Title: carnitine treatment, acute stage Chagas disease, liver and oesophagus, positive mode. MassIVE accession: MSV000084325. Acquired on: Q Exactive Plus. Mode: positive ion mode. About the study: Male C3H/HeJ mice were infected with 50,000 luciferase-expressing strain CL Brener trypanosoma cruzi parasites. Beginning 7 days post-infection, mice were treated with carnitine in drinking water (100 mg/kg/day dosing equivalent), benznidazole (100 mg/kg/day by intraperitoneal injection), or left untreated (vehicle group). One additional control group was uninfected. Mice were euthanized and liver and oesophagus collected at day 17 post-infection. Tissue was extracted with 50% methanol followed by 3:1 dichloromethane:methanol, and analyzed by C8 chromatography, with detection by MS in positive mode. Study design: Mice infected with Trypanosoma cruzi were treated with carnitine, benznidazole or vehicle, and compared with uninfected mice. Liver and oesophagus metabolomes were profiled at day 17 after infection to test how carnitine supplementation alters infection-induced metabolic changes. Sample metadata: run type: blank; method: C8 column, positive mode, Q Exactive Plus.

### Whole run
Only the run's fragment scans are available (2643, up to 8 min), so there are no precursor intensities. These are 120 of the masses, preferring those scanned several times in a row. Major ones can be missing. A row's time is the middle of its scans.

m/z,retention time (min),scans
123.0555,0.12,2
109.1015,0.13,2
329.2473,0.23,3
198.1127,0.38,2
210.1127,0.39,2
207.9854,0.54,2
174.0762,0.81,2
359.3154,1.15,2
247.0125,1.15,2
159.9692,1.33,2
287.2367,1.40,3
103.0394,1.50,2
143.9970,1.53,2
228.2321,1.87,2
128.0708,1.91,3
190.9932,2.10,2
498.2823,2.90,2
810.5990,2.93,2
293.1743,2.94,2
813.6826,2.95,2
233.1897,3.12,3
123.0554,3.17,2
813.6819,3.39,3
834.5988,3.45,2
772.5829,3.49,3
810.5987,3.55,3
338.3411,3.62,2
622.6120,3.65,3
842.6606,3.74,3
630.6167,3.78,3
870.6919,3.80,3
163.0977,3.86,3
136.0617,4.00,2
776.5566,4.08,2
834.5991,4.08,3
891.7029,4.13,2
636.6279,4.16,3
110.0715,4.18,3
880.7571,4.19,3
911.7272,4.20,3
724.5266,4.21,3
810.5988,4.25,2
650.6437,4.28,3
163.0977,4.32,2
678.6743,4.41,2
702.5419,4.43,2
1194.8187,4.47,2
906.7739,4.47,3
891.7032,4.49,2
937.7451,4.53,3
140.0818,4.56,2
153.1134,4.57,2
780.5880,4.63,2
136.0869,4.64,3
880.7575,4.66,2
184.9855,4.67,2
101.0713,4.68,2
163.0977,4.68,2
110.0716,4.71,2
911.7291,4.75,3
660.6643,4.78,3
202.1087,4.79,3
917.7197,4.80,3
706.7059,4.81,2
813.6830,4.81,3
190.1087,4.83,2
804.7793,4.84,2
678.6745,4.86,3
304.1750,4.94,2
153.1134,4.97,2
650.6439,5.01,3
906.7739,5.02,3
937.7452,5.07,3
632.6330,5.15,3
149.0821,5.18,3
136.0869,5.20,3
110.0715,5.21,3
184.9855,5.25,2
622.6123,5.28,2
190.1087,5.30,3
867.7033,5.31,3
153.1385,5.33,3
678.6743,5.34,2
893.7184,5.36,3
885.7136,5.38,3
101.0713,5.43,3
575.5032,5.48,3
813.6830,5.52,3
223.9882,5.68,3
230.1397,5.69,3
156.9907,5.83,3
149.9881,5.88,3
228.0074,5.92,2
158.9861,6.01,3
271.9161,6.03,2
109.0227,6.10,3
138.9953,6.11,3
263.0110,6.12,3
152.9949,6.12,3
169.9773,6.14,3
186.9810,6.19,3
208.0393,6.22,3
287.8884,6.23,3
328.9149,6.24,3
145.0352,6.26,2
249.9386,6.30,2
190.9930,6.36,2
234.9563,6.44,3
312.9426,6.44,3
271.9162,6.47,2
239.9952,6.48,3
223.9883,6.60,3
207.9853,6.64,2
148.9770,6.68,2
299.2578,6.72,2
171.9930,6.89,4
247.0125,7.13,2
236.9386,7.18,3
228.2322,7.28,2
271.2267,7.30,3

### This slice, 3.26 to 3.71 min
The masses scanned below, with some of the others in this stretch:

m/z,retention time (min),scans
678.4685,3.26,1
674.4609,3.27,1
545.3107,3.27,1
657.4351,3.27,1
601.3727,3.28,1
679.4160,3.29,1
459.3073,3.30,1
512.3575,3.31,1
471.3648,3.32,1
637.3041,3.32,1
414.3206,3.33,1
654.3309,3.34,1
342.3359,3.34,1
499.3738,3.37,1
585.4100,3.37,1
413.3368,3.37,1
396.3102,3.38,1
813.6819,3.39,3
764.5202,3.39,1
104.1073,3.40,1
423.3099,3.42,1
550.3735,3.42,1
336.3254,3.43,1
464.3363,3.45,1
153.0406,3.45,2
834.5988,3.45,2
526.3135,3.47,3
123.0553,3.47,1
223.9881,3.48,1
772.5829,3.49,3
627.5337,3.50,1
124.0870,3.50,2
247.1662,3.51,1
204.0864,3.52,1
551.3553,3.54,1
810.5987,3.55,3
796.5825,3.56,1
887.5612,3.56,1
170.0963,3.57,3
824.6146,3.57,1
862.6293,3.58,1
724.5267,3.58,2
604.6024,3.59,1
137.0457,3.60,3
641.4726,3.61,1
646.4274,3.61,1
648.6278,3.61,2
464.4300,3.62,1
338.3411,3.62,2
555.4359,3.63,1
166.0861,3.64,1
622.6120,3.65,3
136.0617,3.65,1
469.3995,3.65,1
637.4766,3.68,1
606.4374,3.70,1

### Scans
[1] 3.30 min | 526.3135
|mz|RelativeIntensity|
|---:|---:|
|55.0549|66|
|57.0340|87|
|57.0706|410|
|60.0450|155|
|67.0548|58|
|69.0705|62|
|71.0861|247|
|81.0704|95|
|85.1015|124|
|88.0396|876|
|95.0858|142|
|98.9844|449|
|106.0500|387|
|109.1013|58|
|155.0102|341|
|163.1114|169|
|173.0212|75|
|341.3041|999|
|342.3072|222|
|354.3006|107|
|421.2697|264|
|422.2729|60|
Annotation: The ion is C24H49NO9P+. Estimated probability 1.00. Likely class: Glycerophospholipids.
Assigned peaks:
55.0549 C4H7+
57.0340 C3H5O+
57.0706 C4H9+
60.0450 C2H6NO+
67.0548 C5H7+
69.0705 C5H9+
71.0861 C5H11+
81.0704 C6H9+
85.1015 C6H13+
88.0396 C3H6NO2+
95.0858 C7H11+
98.9844 H4O4P+
106.0500 C3H8NO3+
109.1013 C8H13+
155.0102 C3H8O5P+
163.1114 C11H15O+
173.0212 C3H10O6P+
354.3006 C21H40NO3+

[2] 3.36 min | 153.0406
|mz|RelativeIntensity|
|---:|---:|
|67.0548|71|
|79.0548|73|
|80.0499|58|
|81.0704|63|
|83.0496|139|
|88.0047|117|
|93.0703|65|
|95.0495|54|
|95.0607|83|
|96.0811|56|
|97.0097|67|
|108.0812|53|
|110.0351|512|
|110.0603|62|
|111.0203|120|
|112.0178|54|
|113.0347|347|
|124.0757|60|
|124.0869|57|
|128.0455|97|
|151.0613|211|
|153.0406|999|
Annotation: Tentative composition C5H5N4O2+.

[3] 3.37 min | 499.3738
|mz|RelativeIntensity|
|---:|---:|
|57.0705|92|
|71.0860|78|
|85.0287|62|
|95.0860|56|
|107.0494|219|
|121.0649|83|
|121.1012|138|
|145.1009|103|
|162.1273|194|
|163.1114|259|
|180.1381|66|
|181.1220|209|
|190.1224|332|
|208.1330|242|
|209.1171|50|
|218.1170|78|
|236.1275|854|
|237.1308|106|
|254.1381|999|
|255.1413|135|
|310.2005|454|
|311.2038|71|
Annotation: Tentative composition C27H51N2O6+. Estimated probability 0.61.
Assigned peaks:
57.0705 C4H9+
71.0860 C5H11+
85.0287 C4H5O2+
95.0860 C7H11+
107.0494 C7H7O+
121.0649 C8H9O+
121.1012 C9H13+
145.1009 C11H13+
162.1273 C11H16N+
163.1114 C11H15O+
180.1381 C11H18NO+
181.1220 C11H17O2+
190.1224 C12H16NO+
208.1330 C12H18NO2+
209.1171 C12H17O3+
218.1170 C13H16NO2+
254.1381 C13H20NO4+

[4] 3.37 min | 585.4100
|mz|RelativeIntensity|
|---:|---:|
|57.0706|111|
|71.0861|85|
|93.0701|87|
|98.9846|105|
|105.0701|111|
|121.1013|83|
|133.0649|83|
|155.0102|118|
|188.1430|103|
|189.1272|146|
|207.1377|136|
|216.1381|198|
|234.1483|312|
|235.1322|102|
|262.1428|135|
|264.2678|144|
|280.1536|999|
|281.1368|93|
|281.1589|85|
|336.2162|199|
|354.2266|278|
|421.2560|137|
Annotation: Fragments with one fitting formula: 121.1013 C9H13+, 105.0701 C8H9+, 93.0701 C7H9+, 71.0861 C5H11+, 57.0706 C4H9+. Formula: undetermined. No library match.

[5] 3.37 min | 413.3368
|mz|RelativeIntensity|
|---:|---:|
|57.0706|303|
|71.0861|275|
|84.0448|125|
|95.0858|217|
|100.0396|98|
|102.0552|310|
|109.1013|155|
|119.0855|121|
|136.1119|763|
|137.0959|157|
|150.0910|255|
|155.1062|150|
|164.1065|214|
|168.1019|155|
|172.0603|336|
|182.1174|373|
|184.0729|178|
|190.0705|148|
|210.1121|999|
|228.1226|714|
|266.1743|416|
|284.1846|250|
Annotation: Tentative composition C23H45N2O4+. Estimated probability 0.78.
Assigned peaks:
57.0706 C4H9+
71.0861 C5H11+
84.0448 C4H6NO+
95.0858 C7H11+
100.0396 C4H6NO2+
102.0552 C4H8NO2+
109.1013 C8H13+
119.0855 C9H11+
136.1119 C9H14N+
137.0959 C9H13O+
150.0910 C9H12NO+
155.1062 C9H15O2+
164.1065 C10H14NO+
168.1019 C9H14NO2+
172.0603 C7H10NO4+
182.1174 C10H16NO2+
210.1121 C11H16NO3+
228.1226 C11H18NO4+

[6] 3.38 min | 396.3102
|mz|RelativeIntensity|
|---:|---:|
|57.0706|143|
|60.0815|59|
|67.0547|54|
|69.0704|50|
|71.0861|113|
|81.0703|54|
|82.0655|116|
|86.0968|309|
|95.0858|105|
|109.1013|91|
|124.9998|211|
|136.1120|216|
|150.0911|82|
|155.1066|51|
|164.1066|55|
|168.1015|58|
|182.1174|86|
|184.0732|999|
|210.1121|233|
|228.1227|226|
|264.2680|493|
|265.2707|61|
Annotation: Losses from the precursor: C5H8O4 to 264.2680. Fragments with one fitting formula: 136.1120 C9H14N+, 109.1013 C8H13+, 95.0858 C7H11+, 86.0968 C5H12N+, 82.0655 C5H8N+, 81.0703 C6H9+, 71.0861 C5H11+, 69.0704 C5H9+, 67.0547 C5H7+, 60.0815 C3H10N+, 57.0706 C4H9+. Formula: undetermined. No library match.

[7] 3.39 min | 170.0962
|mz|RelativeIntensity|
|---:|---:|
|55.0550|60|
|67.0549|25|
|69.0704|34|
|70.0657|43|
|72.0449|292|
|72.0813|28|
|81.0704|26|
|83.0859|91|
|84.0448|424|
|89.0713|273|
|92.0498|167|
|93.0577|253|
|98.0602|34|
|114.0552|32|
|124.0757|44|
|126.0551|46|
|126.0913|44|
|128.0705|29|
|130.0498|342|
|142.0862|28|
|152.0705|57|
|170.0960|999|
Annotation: The ion is C12H12N+.

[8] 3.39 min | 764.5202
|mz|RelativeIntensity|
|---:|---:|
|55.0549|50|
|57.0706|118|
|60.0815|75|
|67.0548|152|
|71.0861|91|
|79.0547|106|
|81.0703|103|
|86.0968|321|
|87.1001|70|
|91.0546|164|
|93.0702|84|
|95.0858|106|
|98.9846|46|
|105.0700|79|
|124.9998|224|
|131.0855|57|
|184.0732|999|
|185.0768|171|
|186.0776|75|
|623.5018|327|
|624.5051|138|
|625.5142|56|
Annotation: Tentative composition C43H75NO8P+. Estimated probability 0.76. Likely class: Glycerophospholipids.
Assigned peaks:
55.0549 C4H7+
57.0706 C4H9+
60.0815 C3H10N+
67.0548 C5H7+
71.0861 C5H11+
79.0547 C6H7+
81.0703 C6H9+
86.0968 C5H12N+
91.0546 C7H7+
93.0702 C7H9+
95.0858 C7H11+
98.9846 H4O4P+
105.0700 C8H9+
124.9998 C2H6O4P+
131.0855 C10H11+
184.0732 C5H15NO4P+

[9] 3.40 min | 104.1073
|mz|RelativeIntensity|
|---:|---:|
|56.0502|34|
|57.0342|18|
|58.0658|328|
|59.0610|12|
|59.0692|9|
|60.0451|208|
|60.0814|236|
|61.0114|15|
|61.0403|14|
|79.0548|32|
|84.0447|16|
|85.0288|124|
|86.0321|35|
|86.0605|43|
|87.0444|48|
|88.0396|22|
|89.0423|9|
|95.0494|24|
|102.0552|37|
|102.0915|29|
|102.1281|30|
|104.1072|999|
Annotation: Tentative composition C5H14NO+. Estimated probability 0.83.
Assigned peaks:
56.0502 C3H6N+
57.0342 C3H5O+
58.0658 C3H8N+ (C2H6O lost)
60.0451 C2H6NO+ (C3H8 lost)
60.0814 C3H10N+ (C2H4O lost)
104.1072 precursor

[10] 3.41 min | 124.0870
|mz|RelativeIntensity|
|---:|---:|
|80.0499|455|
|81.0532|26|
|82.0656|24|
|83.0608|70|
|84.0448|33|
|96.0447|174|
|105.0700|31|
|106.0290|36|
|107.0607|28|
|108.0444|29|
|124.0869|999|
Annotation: C6H10N3+; most likely C6H9N3 as [M+H]+. No structure assigned. Estimated probability 0.88.
Candidates for C6H9N3 [M+H]+, with the chance of each:
2-amino-4,6-dimethylpyrimidine, Cc1cc(C)nc(N)n1 30%
2,5-dimethylpyrimidin-4-amine, Cc1ncc(C)c(N)n1 6%
benzene-1,3,5-triamine, Nc1cc(N)cc(N)c1 4%
other 60%
Assigned peaks:
80.0499 C5H6N+ (CH4N2 lost)
82.0656 C5H8N+ (CH2N2 lost)
83.0608 C4H7N2+ (C2H3N lost)
107.0607 C6H7N2+ (NH3 lost)
124.0869 precursor

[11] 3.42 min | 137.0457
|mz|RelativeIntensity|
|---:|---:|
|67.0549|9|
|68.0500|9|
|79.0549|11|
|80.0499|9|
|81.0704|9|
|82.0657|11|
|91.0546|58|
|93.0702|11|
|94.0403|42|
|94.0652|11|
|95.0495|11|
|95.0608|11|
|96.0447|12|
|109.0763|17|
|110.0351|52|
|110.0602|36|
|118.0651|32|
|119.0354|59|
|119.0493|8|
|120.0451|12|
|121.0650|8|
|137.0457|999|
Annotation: C5H5N4O+; most likely C5H4N4O as [M+H]+. No structure assigned.

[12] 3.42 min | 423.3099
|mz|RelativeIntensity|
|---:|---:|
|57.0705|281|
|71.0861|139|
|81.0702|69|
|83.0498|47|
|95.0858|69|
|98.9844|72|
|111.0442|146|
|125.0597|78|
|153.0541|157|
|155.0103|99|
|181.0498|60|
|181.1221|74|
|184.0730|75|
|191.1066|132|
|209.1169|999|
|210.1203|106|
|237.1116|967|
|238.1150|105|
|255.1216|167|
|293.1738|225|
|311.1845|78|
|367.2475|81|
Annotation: C25H43O5+; most likely C25H42O5 as [M+H]+. No structure assigned. Estimated probability 0.84.
Assigned peaks:
57.0705 C4H9+
71.0861 C5H11+
81.0702 C6H9+
83.0498 C5H7O+
95.0858 C7H11+
111.0442 C6H7O2+
125.0597 C7H9O2+
153.0541 C8H9O3+
181.0498 C9H9O4+
181.1221 C11H17O2+
191.1066 C12H15O2+
209.1169 C12H17O3+
237.1116 C13H17O4+
367.2475 C21H35O5+ (C4H8 lost)

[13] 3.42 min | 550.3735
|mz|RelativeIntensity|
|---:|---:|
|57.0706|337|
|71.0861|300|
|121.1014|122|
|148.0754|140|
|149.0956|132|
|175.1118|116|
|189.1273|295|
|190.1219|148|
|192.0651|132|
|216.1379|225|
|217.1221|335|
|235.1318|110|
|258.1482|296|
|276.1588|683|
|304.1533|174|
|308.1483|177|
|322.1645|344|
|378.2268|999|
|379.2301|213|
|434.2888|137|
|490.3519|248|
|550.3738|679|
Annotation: Tentative composition C31H52NO7+. Estimated probability 0.76.
Assigned peaks:
57.0706 C4H9+
71.0861 C5H11+
121.1014 C9H13+
148.0754 C9H10NO+
149.0956 C10H13O+
175.1118 C12H15O+
189.1273 C13H17O+
192.0651 C10H10NO3+
216.1379 C14H18NO+
217.1221 C14H17O2+
276.1588 C16H22NO3+
322.1645 C17H24NO5+
378.2268 C21H32NO5+
490.3519 C29H48NO5+ (C2H4O2 lost)
550.3738 precursor

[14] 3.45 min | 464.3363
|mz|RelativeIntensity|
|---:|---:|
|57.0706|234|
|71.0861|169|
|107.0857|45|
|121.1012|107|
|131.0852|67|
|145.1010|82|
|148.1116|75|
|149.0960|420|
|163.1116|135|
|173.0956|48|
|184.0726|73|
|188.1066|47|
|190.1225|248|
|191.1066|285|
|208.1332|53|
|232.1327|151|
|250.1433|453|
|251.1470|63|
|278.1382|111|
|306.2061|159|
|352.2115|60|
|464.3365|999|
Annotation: Tentative composition C27H46NO5+. Estimated probability 0.81.
Assigned peaks:
57.0706 C4H9+
71.0861 C5H11+
107.0857 C8H11+
121.1012 C9H13+
131.0852 C10H11+
145.1010 C11H13+
148.1116 C10H14N+
149.0960 C10H13O+
163.1116 C11H15O+
173.0956 C12H13O+
188.1066 C12H14NO+
190.1225 C12H16NO+
191.1066 C12H15O2+
208.1332 C12H18NO2+
232.1327 C14H18NO2+
250.1433 C14H20NO3+
278.1382 C15H20NO4+
306.2061 C18H28NO3+
352.2115 C19H30NO5+
464.3365 precursor

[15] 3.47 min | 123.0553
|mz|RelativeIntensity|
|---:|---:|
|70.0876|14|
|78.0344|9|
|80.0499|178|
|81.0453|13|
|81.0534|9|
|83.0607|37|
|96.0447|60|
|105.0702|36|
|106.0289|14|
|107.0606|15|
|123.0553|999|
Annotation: Likely Nicotinamide, NC(=O)c1cccnc1 (C6H6N2O, [M+H]+). Estimated probability 0.86. Likely class: Pyridines and derivatives.
Candidates for C6H6N2O [M+H]+, with the chance of each:
Nicotinamide, NC(=O)c1cccnc1 86%
other 14%
Assigned peaks:
78.0344 C5H4N+ (CH3NO lost)
80.0499 C5H6N+ (HNCO lost)
81.0453 C4H5N2+ (C2H2O lost)
96.0447 C5H6NO+ (HCN lost)
106.0289 C6H4NO+ (NH3 lost)
123.0553 precursor

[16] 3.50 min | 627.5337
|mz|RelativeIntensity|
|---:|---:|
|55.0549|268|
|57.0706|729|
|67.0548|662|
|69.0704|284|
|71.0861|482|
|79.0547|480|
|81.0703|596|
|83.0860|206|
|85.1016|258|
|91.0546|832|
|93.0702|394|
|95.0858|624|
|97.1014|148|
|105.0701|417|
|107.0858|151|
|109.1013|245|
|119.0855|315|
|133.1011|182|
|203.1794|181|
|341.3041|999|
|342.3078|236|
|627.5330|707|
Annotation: Tentative composition C41H71O4+. Estimated probability 0.51.
Assigned peaks:
55.0549 C4H7+
57.0706 C4H9+
67.0548 C5H7+
69.0704 C5H9+
71.0861 C5H11+
79.0547 C6H7+
81.0703 C6H9+
83.0860 C6H11+
85.1016 C6H13+
91.0546 C7H7+
93.0702 C7H9+
95.0858 C7H11+
97.1014 C7H13+
105.0701 C8H9+
107.0858 C8H11+
109.1013 C8H13+
119.0855 C9H11+
133.1011 C10H13+
203.1794 C15H23+
627.5330 precursor

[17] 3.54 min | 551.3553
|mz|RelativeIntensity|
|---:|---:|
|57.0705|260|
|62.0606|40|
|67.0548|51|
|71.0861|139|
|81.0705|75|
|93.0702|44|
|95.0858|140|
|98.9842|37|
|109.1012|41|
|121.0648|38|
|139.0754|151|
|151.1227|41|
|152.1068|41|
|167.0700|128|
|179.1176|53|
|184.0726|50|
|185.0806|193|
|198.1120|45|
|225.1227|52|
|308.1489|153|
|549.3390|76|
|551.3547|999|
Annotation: C29H52NaO8+; most likely C29H52O8 as [M+Na]+. No structure assigned. This scan alone may not settle the call. Estimated probability 0.79.
Assigned peaks:
57.0705 C4H9+
67.0548 C5H7+
71.0861 C5H11+
81.0705 C6H9+
93.0702 C7H9+
95.0858 C7H11+
109.1012 C8H13+
121.0648 C8H9O+
139.0754 C8H11O2+
167.0700 C9H11O3+
185.0806 C9H13O4+
551.3547 precursor

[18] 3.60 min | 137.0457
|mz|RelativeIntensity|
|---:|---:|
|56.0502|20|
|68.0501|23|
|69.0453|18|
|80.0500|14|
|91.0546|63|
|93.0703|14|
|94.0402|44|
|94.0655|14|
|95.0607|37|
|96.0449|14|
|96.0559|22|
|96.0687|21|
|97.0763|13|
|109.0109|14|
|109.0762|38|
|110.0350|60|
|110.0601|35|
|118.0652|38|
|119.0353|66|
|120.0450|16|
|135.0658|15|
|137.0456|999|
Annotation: C5H5N4O+; most likely C5H4N4O as [M+H]+. No structure assigned.

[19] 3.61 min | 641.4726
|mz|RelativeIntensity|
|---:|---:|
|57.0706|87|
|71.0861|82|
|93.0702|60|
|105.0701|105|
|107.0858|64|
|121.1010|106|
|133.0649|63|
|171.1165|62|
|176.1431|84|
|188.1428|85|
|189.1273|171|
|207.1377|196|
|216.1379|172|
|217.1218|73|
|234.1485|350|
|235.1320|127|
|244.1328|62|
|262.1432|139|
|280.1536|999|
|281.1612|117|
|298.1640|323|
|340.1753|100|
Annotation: Tentative composition C35H65N2O8+. Estimated probability 0.67.
Assigned peaks:
57.0706 C4H9+
71.0861 C5H11+
93.0702 C7H9+
105.0701 C8H9+
107.0858 C8H11+
121.1010 C9H13+
133.0649 C9H9O+
171.1165 C13H15+
176.1431 C12H18N+
188.1428 C13H18N+
189.1273 C13H17O+
207.1377 C13H19O2+
216.1379 C14H18NO+
217.1218 C14H17O2+
234.1485 C14H20NO2+
244.1328 C15H18NO2+
262.1432 C15H20NO3+
281.1612 C12H25O7+
340.1753 C17H26NO6+

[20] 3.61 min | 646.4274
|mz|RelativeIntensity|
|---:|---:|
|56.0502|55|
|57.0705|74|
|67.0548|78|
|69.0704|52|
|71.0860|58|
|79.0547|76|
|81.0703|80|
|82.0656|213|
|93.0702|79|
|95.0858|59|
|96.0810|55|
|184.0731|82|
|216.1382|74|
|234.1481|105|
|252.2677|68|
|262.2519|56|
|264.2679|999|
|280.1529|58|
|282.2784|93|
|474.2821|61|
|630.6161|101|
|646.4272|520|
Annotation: Fragments with one fitting formula: 96.0810 C6H10N+, 95.0858 C7H11+, 93.0702 C7H9+, 82.0656 C5H8N+, 81.0703 C6H9+, 79.0547 C6H7+, 71.0860 C5H11+, 69.0704 C5H9+, 67.0548 C5H7+, 57.0705 C4H9+, 56.0502 C3H6N+. Formula: undetermined. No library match.

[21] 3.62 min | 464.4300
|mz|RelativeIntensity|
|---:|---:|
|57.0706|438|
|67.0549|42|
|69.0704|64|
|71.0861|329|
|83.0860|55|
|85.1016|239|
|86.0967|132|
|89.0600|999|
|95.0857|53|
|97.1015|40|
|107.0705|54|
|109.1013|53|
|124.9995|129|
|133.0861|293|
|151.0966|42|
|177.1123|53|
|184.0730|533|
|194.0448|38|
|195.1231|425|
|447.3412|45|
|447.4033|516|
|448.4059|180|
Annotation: Fragments with one fitting formula: 133.0861 C6H13O3+, 109.1013 C8H13+, 107.0705 C4H11O3+, 95.0857 C7H11+, 89.0600 C4H9O2+, 86.0967 C5H12N+, 85.1016 C6H13+, 83.0860 C6H11+, 71.0861 C5H11+, 69.0704 C5H9+, 57.0706 C4H9+. Formula: undetermined. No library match.

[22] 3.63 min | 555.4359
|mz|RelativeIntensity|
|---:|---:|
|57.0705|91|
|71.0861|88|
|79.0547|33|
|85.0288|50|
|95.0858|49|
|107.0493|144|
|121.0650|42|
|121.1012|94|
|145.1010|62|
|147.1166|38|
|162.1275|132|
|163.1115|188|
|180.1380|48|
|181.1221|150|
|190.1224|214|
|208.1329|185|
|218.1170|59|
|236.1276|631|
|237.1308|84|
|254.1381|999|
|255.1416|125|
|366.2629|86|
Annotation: Tentative composition C31H59N2O6+. Estimated probability 0.57.
Assigned peaks:
57.0705 C4H9+
71.0861 C5H11+
85.0288 C4H5O2+
95.0858 C7H11+
107.0493 C7H7O+
121.0650 C8H9O+
121.1012 C9H13+
145.1010 C11H13+
162.1275 C11H16N+
163.1115 C11H15O+
180.1380 C11H18NO+
181.1221 C11H17O2+
190.1224 C12H16NO+
208.1329 C12H18NO2+
218.1170 C13H16NO2+
236.1276 C13H18NO3+
254.1381 C13H20NO4+

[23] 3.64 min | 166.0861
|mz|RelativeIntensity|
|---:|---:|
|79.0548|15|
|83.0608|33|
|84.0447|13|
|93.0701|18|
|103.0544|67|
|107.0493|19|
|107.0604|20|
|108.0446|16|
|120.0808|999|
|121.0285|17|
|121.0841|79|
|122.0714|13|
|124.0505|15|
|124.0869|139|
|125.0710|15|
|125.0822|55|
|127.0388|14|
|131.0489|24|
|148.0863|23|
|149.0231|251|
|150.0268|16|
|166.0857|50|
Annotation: Likely Phenylalanine, NC(Cc1ccccc1)C(=O)O (C9H11NO2, [M+H]+). Estimated probability 0.88. Likely class: Carboxylic acids and derivatives.
Candidates for C9H11NO2 [M+H]+, with the chance of each:
Phenylalanine, NC(Cc1ccccc1)C(=O)O 88%
other 12%
Assigned peaks:
103.0544 C8H7+ (CH5NO2 lost)
120.0808 C8H10N+ phenylalanine immonium
166.0857 precursor

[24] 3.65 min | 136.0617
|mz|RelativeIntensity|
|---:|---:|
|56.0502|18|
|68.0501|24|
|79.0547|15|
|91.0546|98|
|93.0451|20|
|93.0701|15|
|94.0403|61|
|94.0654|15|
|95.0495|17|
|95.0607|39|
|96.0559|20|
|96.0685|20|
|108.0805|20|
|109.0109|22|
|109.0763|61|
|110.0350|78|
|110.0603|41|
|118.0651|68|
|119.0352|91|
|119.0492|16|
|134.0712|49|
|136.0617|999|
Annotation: The ion is C5H6N5+.

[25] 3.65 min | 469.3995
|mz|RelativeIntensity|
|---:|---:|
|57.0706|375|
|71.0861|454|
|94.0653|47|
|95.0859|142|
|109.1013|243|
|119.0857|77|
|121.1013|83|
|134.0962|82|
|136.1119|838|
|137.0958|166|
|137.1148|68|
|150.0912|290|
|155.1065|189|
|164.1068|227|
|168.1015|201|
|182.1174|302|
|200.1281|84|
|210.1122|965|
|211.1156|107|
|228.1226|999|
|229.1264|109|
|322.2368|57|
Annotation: Tentative formulas, best first: C27H53N2O4+ 0.79. Under C27H53N2O4+: fragments: 228.1226 C11H18NO4+, 210.1122 C11H16NO3+, 200.1281 C10H18NO3+, 182.1174 C10H16NO2+, 168.1015 C9H14NO2+, 164.1068 C10H14NO+, 155.1065 C9H15O2+, 150.0912 C9H12NO+, 137.0958 C9H13O+, 136.1119 C9H14N+, 134.0962 C9H12N+, 121.1013 C9H13+, 119.0857 C9H11+, 109.1013 C8H13+, 95.0859 C7H11+, 94.0653 C6H8N+, 71.0861 C5H11+, 57.0706 C4H9+. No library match.

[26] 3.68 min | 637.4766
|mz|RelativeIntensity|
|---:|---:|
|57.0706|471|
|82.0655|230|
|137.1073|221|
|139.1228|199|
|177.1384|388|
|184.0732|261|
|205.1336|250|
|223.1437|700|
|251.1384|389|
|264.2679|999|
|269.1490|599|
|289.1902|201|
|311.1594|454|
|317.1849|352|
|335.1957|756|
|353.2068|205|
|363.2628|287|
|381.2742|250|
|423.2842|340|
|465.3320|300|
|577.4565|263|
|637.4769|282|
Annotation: Losses from the precursor: C2H4O2 to 577.4565. Fragments with one fitting formula: 139.1228 C8H15N2+, 137.1073 C8H13N2+, 82.0655 C5H8N+, 57.0706 C4H9+. Formula: undetermined. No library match.

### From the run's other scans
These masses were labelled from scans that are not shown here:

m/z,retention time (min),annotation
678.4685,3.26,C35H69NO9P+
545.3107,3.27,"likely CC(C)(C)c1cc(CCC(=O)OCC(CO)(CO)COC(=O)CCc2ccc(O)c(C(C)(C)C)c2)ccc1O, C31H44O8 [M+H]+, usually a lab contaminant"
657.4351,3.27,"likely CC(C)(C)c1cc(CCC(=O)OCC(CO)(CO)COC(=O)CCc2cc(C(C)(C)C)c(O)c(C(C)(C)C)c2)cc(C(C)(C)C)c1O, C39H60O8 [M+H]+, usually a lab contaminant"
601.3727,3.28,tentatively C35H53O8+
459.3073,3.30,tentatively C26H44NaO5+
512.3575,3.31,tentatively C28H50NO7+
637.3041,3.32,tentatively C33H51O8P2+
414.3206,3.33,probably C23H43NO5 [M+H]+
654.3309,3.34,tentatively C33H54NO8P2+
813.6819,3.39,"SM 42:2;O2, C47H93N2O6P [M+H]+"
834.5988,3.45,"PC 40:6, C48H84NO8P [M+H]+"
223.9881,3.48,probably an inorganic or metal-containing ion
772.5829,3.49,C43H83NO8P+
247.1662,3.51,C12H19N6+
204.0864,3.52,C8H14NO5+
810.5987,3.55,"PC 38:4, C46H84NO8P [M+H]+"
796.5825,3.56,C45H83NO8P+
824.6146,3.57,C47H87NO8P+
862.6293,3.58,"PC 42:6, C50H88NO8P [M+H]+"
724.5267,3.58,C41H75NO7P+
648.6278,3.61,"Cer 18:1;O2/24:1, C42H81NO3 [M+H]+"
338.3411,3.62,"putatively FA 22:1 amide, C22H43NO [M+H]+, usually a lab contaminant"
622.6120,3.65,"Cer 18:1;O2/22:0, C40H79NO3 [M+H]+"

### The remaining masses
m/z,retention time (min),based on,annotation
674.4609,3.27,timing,"probably [M+NH4]+ of the molecule that gives 657.4351 (C39H60O8), usually a lab contaminant"
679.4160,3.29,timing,"probably [M+Na]+ of the molecule that gives 657.4351 (C39H60O8), usually a lab contaminant"
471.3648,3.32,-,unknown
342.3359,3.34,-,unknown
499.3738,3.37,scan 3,tentatively C27H51N2O6+
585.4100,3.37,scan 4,unknown
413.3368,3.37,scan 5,tentatively C23H45N2O4+
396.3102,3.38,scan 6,unknown
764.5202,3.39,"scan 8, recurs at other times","tentatively C43H75NO8P+ (perhaps background, or a peak's tail)"
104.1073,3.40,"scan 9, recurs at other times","tentatively C5H14NO+ (perhaps background, or a peak's tail)"
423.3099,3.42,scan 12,probably C25H42O5 [M+H]+
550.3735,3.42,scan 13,tentatively C31H52NO7+
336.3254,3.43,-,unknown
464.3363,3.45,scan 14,tentatively C27H46NO5+
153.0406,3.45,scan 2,tentatively C5H5N4O2+
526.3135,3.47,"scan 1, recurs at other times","C24H49NO9P+ (perhaps background, or a peak's tail)"
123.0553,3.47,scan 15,"likely Nicotinamide, C6H6N2O [M+H]+"
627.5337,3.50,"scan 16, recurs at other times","tentatively C41H71O4+ (perhaps background, or a peak's tail)"
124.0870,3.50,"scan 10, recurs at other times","probably C6H9N3 [M+H]+ (perhaps background, or a peak's tail)"
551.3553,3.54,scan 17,probably C29H52O8 [M+Na]+
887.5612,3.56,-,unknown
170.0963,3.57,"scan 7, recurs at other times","probably C12H12N+ (perhaps background, or a peak's tail)"
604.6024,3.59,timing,probably [M+H-H2O]+ of the molecule that gives 622.6120 (Cer 18:1;O2/22:0)
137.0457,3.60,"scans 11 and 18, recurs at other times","probably C5H4N4O [M+H]+ (perhaps background, or a peak's tail)"
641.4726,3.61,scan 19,tentatively C35H65N2O8+
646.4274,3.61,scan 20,unknown
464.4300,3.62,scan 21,unknown
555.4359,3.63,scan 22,tentatively C31H59N2O6+
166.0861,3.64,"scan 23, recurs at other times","likely Phenylalanine, C9H11NO2 [M+H]+ (perhaps background, or a peak's tail)"
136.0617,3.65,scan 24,probably C5H6N5+
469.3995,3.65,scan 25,unknown
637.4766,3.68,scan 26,unknown
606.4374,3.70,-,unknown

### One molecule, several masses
- At 3.27 min, 3 masses probably come from one molecule, likely CC(C)(C)c1cc(CCC(=O)OCC(CO)(CO)COC(=O)CCc2cc(C(C)(C)C)c(O)c(C(C)(C)C)c2)cc(C(C)(C)C)c1O (C39H60O8), usually a lab contaminant: 657.4351 [M+H]+, 679.4160 [M+Na]+ and 674.4609 [M+NH4]+.
- At 3.65 min, 2 masses probably come from one molecule, Cer 18:1;O2/22:0 (C40H79NO3): 622.6120 [M+H]+ and 604.6024 [M+H-H2O]+.